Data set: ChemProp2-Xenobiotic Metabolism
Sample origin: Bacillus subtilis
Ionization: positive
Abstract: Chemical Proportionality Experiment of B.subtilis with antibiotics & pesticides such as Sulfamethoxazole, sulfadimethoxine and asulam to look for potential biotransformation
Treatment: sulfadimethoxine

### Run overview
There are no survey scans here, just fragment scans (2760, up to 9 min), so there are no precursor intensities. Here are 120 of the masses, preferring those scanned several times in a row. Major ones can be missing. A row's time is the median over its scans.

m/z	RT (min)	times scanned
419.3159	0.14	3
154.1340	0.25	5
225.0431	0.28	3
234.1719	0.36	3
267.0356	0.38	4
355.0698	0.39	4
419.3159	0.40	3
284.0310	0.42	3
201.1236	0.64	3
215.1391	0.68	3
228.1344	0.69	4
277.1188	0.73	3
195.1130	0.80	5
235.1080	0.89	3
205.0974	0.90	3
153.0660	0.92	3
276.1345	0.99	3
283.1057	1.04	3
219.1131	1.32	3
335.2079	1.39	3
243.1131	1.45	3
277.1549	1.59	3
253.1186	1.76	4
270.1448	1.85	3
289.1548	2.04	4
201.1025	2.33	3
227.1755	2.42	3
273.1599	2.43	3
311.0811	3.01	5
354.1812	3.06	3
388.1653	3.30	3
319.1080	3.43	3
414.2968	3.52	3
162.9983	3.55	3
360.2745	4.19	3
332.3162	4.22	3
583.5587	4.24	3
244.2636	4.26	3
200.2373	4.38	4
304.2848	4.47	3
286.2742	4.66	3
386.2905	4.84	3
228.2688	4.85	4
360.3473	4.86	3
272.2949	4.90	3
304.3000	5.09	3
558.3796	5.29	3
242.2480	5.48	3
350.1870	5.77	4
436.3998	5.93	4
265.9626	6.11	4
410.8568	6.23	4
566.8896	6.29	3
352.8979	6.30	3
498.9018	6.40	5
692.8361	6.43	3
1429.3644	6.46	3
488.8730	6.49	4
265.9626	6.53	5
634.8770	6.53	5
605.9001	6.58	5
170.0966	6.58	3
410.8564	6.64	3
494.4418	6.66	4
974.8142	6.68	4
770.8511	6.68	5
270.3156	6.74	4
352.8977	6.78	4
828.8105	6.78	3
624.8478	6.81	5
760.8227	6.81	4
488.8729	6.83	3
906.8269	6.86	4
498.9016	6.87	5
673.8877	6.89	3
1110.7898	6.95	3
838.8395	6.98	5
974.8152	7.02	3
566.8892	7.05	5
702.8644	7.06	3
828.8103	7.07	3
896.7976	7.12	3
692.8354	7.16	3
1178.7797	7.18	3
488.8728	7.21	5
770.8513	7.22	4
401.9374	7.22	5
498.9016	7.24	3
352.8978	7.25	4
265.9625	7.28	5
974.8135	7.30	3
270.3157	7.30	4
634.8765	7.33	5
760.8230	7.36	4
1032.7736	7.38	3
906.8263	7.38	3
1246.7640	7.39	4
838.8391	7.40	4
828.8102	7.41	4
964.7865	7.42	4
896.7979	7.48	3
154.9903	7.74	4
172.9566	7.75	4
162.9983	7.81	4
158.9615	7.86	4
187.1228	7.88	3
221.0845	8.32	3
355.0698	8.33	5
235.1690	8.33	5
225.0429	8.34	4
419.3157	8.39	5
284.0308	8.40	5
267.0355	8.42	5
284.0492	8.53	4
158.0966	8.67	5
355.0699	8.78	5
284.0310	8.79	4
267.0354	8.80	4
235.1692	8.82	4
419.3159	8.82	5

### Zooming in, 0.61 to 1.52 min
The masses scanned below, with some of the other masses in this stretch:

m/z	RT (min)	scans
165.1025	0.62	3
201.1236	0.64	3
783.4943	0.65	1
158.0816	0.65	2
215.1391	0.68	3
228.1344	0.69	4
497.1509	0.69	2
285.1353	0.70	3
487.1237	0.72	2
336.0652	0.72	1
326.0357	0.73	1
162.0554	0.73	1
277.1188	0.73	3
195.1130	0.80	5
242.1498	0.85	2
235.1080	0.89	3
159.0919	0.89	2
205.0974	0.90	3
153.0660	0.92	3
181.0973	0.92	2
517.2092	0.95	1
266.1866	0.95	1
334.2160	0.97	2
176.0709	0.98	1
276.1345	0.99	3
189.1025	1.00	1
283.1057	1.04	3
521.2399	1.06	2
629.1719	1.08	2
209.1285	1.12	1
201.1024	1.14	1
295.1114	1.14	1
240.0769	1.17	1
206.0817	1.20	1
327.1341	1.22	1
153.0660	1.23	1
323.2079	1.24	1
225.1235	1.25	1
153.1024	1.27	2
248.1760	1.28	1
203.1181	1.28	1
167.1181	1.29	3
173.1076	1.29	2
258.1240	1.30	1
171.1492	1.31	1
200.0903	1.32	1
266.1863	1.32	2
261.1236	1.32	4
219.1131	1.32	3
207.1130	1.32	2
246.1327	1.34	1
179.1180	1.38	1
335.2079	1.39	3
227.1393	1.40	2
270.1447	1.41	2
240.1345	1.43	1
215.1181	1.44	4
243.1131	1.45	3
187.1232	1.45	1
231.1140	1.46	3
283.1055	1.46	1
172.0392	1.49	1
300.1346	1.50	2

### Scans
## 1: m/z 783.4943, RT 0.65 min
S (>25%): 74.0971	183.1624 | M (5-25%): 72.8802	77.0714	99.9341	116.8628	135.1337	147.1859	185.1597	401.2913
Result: Low-mass fragments fit 77.0714 C2H9N2O+, 74.0971 C4H12N+.

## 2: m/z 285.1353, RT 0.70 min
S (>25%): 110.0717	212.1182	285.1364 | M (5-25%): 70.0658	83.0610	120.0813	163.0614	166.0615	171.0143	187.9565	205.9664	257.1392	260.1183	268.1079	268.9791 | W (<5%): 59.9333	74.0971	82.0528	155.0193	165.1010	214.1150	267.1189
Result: [M+H]+ of C15H16N4O2; a weak lead is CYCLO(-HIS-PHE), O=C1NC(Cc2cnc[nH]2)C(=O)NC1Cc1ccccc1 or something close to it. Likely class: Carboxylic acids and derivatives.
Fragment ions: 285.1364 C15H17N4O2+ precursor; 268.1079 C15H14N3O2+ (NH3 lost); 212.1182 C13H14N3+ (C2H3NO2 lost); 166.0615 C7H8N3O2+ (C8H9N lost); 163.0614 C7H7N4O+ (C8H10O lost); 120.0813 C8H10N+ (C7H7N3O2 lost); 110.0717 C5H8N3+ (C10H9NO2 lost); 83.0610 C4H7N2+; 70.0658 C4H8N+

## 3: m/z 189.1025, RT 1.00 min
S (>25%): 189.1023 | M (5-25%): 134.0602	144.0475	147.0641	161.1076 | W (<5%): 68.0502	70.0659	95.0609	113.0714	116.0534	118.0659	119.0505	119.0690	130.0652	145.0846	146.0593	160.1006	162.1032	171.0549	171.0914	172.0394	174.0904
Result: The ion is C11H13N2O+.

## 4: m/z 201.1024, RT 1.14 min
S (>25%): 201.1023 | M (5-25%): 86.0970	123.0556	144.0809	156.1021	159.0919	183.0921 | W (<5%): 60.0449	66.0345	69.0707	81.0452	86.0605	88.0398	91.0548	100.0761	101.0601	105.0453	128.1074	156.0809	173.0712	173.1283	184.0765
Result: The ion is C12H13N2O+.
Fragment ions: 201.1023 C12H13N2O+ precursor; 184.0765 C12H10NO+ (NH3 lost); 183.0921 C12H11N2+ (H2O lost); 173.0712 C10H9N2O+ (C2H4 lost); 159.0919 C10H11N2+ (C2H2O lost); 156.0809 C11H10N+ (CH3NO lost); 144.0809 C10H10N+ (C2H3NO lost); 123.0556 C6H7N2O+ (C6H6 lost); 105.0453 C6H5N2+ (C6H8O lost); 91.0548 C7H7+ (C5H6N2O lost); 86.0605 C4H8NO+ (C8H5N lost); 81.0452 C4H5N2+ (C8H8O lost); 69.0707 C5H9+ (C7H4N2O lost); 66.0345 C4H4N+ (C8H9NO lost); 60.0449 C2H6NO+ (C10H7N lost)

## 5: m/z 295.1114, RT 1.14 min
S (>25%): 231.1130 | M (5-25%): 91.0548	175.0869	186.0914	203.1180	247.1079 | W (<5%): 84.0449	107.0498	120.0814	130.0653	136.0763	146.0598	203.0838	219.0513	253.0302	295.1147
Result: Likely formula C14H18N2O3S ([M+H]+, ion C14H19N2O3S+). Likely class: Carboxylic acids and derivatives.
Fragment ions: 295.1147 C14H19N2O3S+ precursor; 247.1079 C13H15N2O3+ (CH4S lost); 231.1130 C13H15N2O2+ (CH4OS lost); 203.1180 C12H15N2O+ (C2H4O2S lost); 186.0914 C12H12NO+ (C2H7NO2S lost); 175.0869 C10H11N2O+ (C4H8O2S lost); 130.0653 C9H8N+ (C5H11NO3S lost); 91.0548 C7H7+; 84.0449 C4H6NO+

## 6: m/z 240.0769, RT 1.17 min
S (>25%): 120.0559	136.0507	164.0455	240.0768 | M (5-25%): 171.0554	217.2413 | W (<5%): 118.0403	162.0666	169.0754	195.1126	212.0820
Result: Likely formula C13H9N3O2 ([M+H]+, ion C13H10N3O2+).
Fragment ions: 240.0768 C13H10N3O2+ precursor; 171.0554 C10H7N2O+ (C3H3NO lost); 164.0455 C7H6N3O2+ (C6H4 lost); 136.0507 C6H6N3O+ (C7H4O lost); 120.0559 C6H6N3+ (C7H4O2 lost)

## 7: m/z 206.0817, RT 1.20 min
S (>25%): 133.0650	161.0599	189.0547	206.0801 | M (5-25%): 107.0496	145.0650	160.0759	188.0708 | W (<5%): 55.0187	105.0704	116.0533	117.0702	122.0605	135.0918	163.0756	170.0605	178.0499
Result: The ion is C11H12NO3+.
Fragment ions: 206.0801 C11H12NO3+ precursor; 189.0547 C11H9O3+ (NH3 lost); 188.0708 C11H10NO2+ (H2O lost); 170.0605 C11H8NO+ (2 H2O lost); 161.0599 C10H9O2+ (CH3NO lost); 160.0759 C10H10NO+ (CH2O2 lost); 145.0650 C10H9O+ (CH3NO2 lost); 133.0650 C9H9O+ (C2H3NO2 lost); 107.0496 C7H7O+ (C4H5NO2 lost); 105.0704 C8H9+ (C3H3NO3 lost)

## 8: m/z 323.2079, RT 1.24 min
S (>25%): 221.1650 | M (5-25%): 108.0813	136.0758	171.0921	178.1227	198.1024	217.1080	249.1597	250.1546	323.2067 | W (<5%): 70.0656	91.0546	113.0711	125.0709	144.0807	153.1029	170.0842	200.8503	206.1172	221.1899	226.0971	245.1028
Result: Best ion formula, uncertain: C16H27N4O3+.
Fragment ions: 323.2067 C16H27N4O3+ precursor; 250.1546 C13H20N3O2+ (C3H7NO lost); 249.1597 C14H21N2O2+ (C2H6N2O lost); 221.1650 C13H21N2O+ (C3H6N2O2 lost); 178.1227 C11H16NO+ (C5H11N3O2 lost); 171.0921 C11H11N2+; 153.1029 C8H13N2O+ (C8H14N2O2 lost); 136.0758 C8H10NO+ (C8H17N3O2 lost); 113.0711 C5H9N2O+; 108.0813 C7H10N+

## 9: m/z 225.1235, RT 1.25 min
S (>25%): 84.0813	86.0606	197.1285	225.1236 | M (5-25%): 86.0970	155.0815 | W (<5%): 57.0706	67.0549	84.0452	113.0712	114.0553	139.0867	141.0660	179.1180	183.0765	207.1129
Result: Likely formula C11H16N2O3 ([M+H]+, ion C11H17N2O3+). Likely class: Carboxylic acids and derivatives.
Fragment ions: 225.1236 C11H17N2O3+ precursor; 197.1285 C10H17N2O2+ (CO lost); 183.0765 C8H11N2O3+ (C3H6 lost); 155.0815 C7H11N2O2+ (C4H6O lost); 86.0970 C5H12N+ (C6H5NO3 lost); 86.0606 C4H8NO+ (C7H9NO2 lost); 84.0813 C5H10N+ (C6H7NO3 lost)

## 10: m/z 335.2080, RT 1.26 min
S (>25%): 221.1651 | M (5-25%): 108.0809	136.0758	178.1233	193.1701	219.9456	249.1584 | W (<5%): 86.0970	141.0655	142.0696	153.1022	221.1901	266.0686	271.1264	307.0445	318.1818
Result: Best ion formula, uncertain: C17H27N4O3+.
Fragment ions: 221.1651 C13H21N2O+ (C4H6N2O2 lost); 193.1701 C12H21N2+ (C5H6N2O3 lost); 178.1233 C11H16NO+ (C6H11N3O2 lost); 136.0758 C8H10NO+ (C9H17N3O2 lost); 108.0809 C7H10N+

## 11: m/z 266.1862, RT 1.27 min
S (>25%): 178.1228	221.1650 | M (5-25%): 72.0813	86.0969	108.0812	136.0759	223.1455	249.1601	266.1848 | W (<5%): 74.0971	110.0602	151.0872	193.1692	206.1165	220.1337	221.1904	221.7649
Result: Best ion formula, uncertain: C14H24N3O2+.
Fragment ions: 266.1848 C14H24N3O2+ precursor; 249.1601 C14H21N2O2+ (NH3 lost); 223.1455 C12H19N2O2+ (C2H5N lost); 221.1650 C13H21N2O+ (CH3NO lost); 178.1228 C11H16NO+ (C3H8N2O lost); 136.0759 C8H10NO+ (C6H14N2O lost); 108.0812 C7H10N+ (C7H14N2O2 lost); 86.0969 C5H12N+ (C9H12N2O2 lost); 74.0971 C4H12N+ (C10H12N2O2 lost); 72.0813 C4H10N+ (C10H14N2O2 lost)

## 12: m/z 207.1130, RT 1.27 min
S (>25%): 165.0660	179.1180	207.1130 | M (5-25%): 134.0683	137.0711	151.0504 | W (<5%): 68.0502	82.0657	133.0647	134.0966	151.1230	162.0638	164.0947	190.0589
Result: The ion is C11H15N2O2+.
Fragment ions: 207.1130 C11H15N2O2+ precursor; 179.1180 C10H15N2O+ (CO lost); 165.0660 C8H9N2O2+ (C3H6 lost); 151.0504 C7H7N2O2+ (C4H8 lost); 137.0711 C7H9N2O+ (C4H6O lost)

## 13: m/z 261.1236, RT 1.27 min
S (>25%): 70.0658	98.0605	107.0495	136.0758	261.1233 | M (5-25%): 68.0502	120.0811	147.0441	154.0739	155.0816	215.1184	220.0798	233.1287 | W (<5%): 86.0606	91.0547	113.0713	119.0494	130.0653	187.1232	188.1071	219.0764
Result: [M+H]+ of cyclo(tyrosyl-prolyl) (C14H16N2O3); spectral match. O=C1C(Cc2ccc(O)cc2)N=C(O)C2CCCN12. Belongs to Carboxylic acids and derivatives.
Fragment ions: 261.1233 C14H17N2O3+ precursor; 233.1287 C13H17N2O2+ (CO lost); 188.1071 C12H14NO+ (C2H3NO2 lost); 155.0816 C7H11N2O2+ (*C1N=C(O)C2CCCN2C1=O); 147.0441 C9H7O2+ (C5H10N2O lost); 136.0758 C8H10NO+ tyrosine immonium; 119.0494 C8H7O+ (C6H10N2O2 lost); 113.0713 C5H9N2O+ (C9H8O2 lost); 107.0495 C7H7O+ hydroxybenzyl; 98.0605 C5H8NO+ (C9H9NO2 lost); 70.0658 C4H8N+ pyrrolinium (proline/pyrrolidine immonium)

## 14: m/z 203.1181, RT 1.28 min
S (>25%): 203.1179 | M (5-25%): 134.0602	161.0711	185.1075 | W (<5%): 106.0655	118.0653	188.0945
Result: The ion is C12H15N2O+.
Fragment ions: 203.1179 C12H15N2O+ precursor; 188.0945 C11H12N2O+•; 185.1075 C12H13N2+ (H2O lost); 161.0711 C9H9N2O+ (C3H6 lost); 134.0602 C8H8NO+ (C4H7N lost); 118.0653 C8H8N+ (C4H7NO lost); 106.0655 C7H8N+ (C5H7NO lost)

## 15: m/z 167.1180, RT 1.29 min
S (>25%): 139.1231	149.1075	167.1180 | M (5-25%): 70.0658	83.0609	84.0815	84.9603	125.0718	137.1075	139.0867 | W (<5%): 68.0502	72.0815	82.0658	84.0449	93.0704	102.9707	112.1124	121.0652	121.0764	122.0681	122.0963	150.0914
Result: The ion is C9H15N2O+.
Fragment ions: 167.1180 C9H15N2O+ precursor; 149.1075 C9H13N2+ (H2O lost); 139.1231 C8H15N2+ (CO lost); 139.0867 C7H11N2O+ (C2H4 lost); 137.1075 C8H13N2+ (CH2O lost); 125.0718 C6H9N2O+ (C3H6 lost); 84.0815 C5H10N+ (C4H5NO lost); 84.0449 C4H6NO+ (C5H9N lost); 83.0609 C4H7N2+ (C5H8O lost); 70.0658 C4H8N+ (C5H7NO lost); 68.0502 C4H6N+ (C5H9NO lost)

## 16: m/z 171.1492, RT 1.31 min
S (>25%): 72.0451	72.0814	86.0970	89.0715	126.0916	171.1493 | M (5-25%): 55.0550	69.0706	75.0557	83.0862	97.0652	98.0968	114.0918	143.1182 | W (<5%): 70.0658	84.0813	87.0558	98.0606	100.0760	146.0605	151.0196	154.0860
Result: Likely formula C9H18N2O ([M+H]+, ion C9H19N2O+).
Fragment ions: 171.1493 C9H19N2O+ precursor; 143.1182 C7H15N2O+ (C2H4 lost); 126.0916 C7H12NO+ (C2H7N lost); 114.0918 C6H12NO+ (C3H7N lost); 98.0968 C6H12N+ (C3H7NO lost); 97.0652 C6H9O+ (C3H10N2 lost); 89.0715 C3H9N2O+ (C6H10 lost); 86.0970 C5H12N+ (C4H7NO lost); 83.0862 C6H11+ (C3H8N2O lost); 75.0557 C2H7N2O+ (C7H12 lost); 72.0814 C4H10N+ (C5H9NO lost); 72.0451 C3H6NO+ (C6H13N lost); 69.0706 C5H9+ (C4H10N2O lost); 55.0550 C4H7+ (C5H12N2O lost)
Candidates for C9H18N2O [M+H]+, with the chance of each: 3-Cyclohexyl-1,1-dimethylurea, CN(C)C(=O)NC1CCCCC1, p=0.23; other, p=0.77

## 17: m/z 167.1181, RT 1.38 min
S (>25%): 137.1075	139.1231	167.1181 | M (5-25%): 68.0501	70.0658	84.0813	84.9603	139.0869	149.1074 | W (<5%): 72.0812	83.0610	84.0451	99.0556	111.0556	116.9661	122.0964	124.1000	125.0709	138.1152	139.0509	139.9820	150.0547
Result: The ion is C9H15N2O+.
Fragment ions: 167.1181 C9H15N2O+ precursor; 149.1074 C9H13N2+ (H2O lost); 139.1231 C8H15N2+ (CO lost); 139.0869 C7H11N2O+ (C2H4 lost); 137.1075 C8H13N2+ (CH2O lost); 125.0709 C6H9N2O+ (C3H6 lost); 99.0556 C4H7N2O+ (C5H8 lost); 84.0813 C5H10N+ (C4H5NO lost); 70.0658 C4H8N+ (C5H7NO lost); 68.0501 C4H6N+ (C5H9NO lost)

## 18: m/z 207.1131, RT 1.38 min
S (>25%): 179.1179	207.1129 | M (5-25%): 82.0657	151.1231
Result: The ion is C11H15N2O2+.
Fragment ions: 207.1129 C11H15N2O2+ precursor; 179.1179 C10H15N2O+ (CO lost); 151.1231 C9H15N2+ (C2O2 lost); 82.0657 C5H8N+ (C6H7NO2 lost)
Candidates for C11H16N2O3 [M+H-H2O]+, with the chance of each: O=C(O)C1CCCN1C(=O)C1=NCCCC1 (in silico), p=0.13; other, p=0.87

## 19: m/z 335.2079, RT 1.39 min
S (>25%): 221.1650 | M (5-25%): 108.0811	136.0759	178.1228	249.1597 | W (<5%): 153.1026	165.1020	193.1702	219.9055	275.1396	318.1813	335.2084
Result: Best ion formula, uncertain: C17H27N4O3+.
Fragment ions: 335.2084 C17H27N4O3+ precursor; 318.1813 C17H24N3O3+ (NH3 lost); 249.1597 C14H21N2O2+ (C3H6N2O lost); 221.1650 C13H21N2O+ (C4H6N2O2 lost); 193.1702 C12H21N2+ (C5H6N2O3 lost); 178.1228 C11H16NO+ (C6H11N3O2 lost); 136.0759 C8H10NO+ (C9H17N3O2 lost); 108.0811 C7H10N+

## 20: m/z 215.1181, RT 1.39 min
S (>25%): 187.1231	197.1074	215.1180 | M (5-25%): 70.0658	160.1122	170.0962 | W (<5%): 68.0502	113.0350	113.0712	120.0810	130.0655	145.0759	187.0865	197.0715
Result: The ion is C13H15N2O+.
Fragment ions: 215.1180 C13H15N2O+ precursor; 197.1074 C13H13N2+ (H2O lost); 187.1231 C12H15N2+ (CO lost); 187.0865 C11H11N2O+ (C2H4 lost); 170.0962 C12H12N+ (CH3NO lost); 160.1122 C11H14N+ (C2HNO lost); 70.0658 C4H8N+ (C9H7NO lost); 68.0502 C4H6N+ (C9H9NO lost)

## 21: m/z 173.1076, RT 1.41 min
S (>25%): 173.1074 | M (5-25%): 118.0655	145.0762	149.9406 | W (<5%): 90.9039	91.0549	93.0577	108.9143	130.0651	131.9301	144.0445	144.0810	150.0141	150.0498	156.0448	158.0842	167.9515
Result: The ion is C11H13N2+.
Fragment ions: 173.1074 C11H13N2+ precursor; 145.0762 C9H9N2+ (C2H4 lost); 144.0810 C10H10N+ (CH3N lost); 130.0651 C9H8N+ (C2H5N lost); 118.0655 C8H8N+ (C3H5N lost); 91.0549 C7H7+ (C4H6N2 lost)

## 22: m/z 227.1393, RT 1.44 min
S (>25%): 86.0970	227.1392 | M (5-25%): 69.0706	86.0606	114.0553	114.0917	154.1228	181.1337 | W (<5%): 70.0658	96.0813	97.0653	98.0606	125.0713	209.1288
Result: The ion is C11H19N2O3+. Likely class: Carboxylic acids and derivatives.
Fragment ions: 227.1392 C11H19N2O3+ precursor; 181.1337 C10H17N2O+ (CH2O2 lost); 154.1228 C9H16NO+ (C2H3NO2 lost); 114.0917 C6H12NO+ (C5H7NO2 lost); 114.0553 C5H8NO2+ (C6H11NO lost); 86.0970 C5H12N+ (C6H7NO3 lost); 86.0606 C4H8NO+ (C7H11NO2 lost); 70.0658 C4H8N+ (C7H11NO3 lost); 69.0706 C5H9+ (C6H10N2O3 lost)

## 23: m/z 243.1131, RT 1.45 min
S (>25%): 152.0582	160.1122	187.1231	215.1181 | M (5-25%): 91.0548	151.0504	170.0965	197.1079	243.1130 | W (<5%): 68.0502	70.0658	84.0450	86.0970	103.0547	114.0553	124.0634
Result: The ion is C14H15N2O2+.
Fragment ions: 243.1130 C14H15N2O2+ precursor; 215.1181 C13H15N2O+ (CO lost); 197.1079 C13H13N2+ (CH2O2 lost); 187.1231 C12H15N2+ (C2O2 lost); 170.0965 C12H12N+ (C2H3NO2 lost); 160.1122 C11H14N+ (C3HNO2 lost); 152.0582 C7H8N2O2+•; 151.0504 C7H7N2O2+ (C7H8 lost); 114.0553 C5H8NO2+ (C9H7N lost); 91.0548 C7H7+ (C7H8N2O2 lost); 70.0658 C4H8N+ (C10H7NO2 lost)

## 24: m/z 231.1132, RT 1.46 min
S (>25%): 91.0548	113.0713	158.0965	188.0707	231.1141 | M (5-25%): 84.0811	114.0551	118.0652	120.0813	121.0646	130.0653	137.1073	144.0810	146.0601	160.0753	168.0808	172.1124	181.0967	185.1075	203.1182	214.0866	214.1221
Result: Likely formula C13H14N2O2 ([M+H]+, ion C13H15N2O2+).
Fragment ions: 231.1141 C13H15N2O2+ precursor; 214.0866 C13H12NO2+ (NH3 lost); 203.1182 C12H15N2O+ (CO lost); 188.0707 C11H10NO2+ (C2H5N lost); 185.1075 C12H13N2+ (CH2O2 lost); 181.0967 C9H13N2O2+ (C4H2 lost); 172.1124 C12H14N+ (CHNO2 lost); 168.0808 C12H10N+ (CH5NO2 lost); 160.0753 C10H10NO+ (C3H5NO lost); 158.0965 C11H12N+ (C2H3NO2 lost); 146.0601 C9H8NO+ (C4H7NO lost); 144.0810 C10H10N+ (C3H5NO2 lost); 130.0653 C9H8N+ (C4H7NO2 lost); 121.0646 C8H9O+ (C5H6N2O lost); 120.0813 C8H10N+ (C5H5NO2 lost); 118.0652 C8H8N+ (C5H7NO2 lost); 114.0551 C5H8NO2+ (C8H7N lost); 113.0713 C5H9N2O+ (C8H6O lost); 91.0548 C7H7+ (C6H8N2O2 lost); 84.0811 C5H10N+ (C8H5NO2 lost)

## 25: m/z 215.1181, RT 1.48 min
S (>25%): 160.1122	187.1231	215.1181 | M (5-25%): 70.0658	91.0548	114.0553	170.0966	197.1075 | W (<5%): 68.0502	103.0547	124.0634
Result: The ion is C13H15N2O+.
Fragment ions: 215.1181 C13H15N2O+ precursor; 197.1075 C13H13N2+ (H2O lost); 187.1231 C12H15N2+ (CO lost); 170.0966 C12H12N+ (CH3NO lost); 160.1122 C11H14N+ (C2HNO lost); 103.0547 C8H7+ (C5H8N2O lost); 91.0548 C7H7+ (C6H8N2O lost); 70.0658 C4H8N+ (C9H7NO lost)

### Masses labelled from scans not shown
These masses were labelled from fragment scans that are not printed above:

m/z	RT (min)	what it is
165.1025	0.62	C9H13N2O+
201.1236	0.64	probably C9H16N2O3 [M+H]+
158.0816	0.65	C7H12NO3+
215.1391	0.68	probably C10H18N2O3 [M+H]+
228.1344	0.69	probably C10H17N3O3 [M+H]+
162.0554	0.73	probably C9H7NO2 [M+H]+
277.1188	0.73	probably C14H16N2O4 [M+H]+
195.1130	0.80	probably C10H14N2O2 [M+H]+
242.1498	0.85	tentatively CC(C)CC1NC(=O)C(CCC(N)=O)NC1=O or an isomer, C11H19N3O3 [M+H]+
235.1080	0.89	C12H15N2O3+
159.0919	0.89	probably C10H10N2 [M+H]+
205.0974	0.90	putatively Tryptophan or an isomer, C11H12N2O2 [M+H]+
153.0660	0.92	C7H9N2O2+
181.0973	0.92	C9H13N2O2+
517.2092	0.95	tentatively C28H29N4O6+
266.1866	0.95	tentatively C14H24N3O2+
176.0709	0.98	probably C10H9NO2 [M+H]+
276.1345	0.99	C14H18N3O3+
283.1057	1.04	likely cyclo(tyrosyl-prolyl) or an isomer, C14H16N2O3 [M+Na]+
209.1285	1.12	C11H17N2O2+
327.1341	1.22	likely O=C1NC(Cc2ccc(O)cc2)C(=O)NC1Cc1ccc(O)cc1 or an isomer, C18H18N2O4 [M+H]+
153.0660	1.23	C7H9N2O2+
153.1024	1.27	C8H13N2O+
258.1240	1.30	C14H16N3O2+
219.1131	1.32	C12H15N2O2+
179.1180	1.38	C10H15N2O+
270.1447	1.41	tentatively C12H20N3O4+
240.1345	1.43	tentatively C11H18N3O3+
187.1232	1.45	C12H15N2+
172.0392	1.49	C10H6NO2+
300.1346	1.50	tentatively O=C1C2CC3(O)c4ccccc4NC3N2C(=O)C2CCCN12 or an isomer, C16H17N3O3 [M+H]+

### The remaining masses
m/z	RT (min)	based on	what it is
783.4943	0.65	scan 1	not assigned
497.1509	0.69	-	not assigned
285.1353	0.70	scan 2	tentatively CYCLO(-HIS-PHE) or an isomer, C15H16N4O2 [M+H]+
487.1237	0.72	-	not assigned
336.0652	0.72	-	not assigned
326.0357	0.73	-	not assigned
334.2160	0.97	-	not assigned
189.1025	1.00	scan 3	probably C11H13N2O+
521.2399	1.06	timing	probably [2M+H]+ of the molecule that gives 283.1057 (likely cyclo(tyrosyl-prolyl) or an isomer)
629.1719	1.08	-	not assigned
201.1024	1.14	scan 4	C12H13N2O+
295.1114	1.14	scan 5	probably C14H18N2O3S [M+H]+
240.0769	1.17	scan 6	probably C13H9N3O2 [M+H]+
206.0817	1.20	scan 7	C11H12NO3+
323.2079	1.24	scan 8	tentatively C16H27N4O3+
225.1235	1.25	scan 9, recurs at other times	probably C11H16N2O3 [M+H]+ (perhaps background, or a peak's tail)
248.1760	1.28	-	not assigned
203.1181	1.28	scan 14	C12H15N2O+
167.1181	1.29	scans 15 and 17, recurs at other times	C9H15N2O+ (perhaps background, or a peak's tail)
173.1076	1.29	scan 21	C11H13N2+
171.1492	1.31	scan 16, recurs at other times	probably C9H18N2O [M+H]+ (perhaps background, or a peak's tail)
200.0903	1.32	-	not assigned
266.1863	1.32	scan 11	tentatively C14H24N3O2+
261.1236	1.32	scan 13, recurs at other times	putatively cyclo(tyrosyl-prolyl), C14H16N2O3 [M+H]+ (perhaps background, or a peak's tail)
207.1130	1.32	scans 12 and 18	C11H15N2O2+
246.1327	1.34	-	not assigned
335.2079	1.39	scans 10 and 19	tentatively C17H27N4O3+
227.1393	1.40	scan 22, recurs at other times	C11H19N2O3+ (perhaps background, or a peak's tail)
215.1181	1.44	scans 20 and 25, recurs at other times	C13H15N2O+ (perhaps background, or a peak's tail)
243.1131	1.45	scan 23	C14H15N2O2+
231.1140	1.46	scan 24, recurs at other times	probably C13H14N2O2 [M+H]+ (perhaps background, or a peak's tail)
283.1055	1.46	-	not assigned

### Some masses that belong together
- At 1.04 min, 2 masses probably come from one molecule, likely cyclo(tyrosyl-prolyl) or an isomer (C14H16N2O3): 283.1057 [M+Na]+ and 521.2399 [2M+H]+.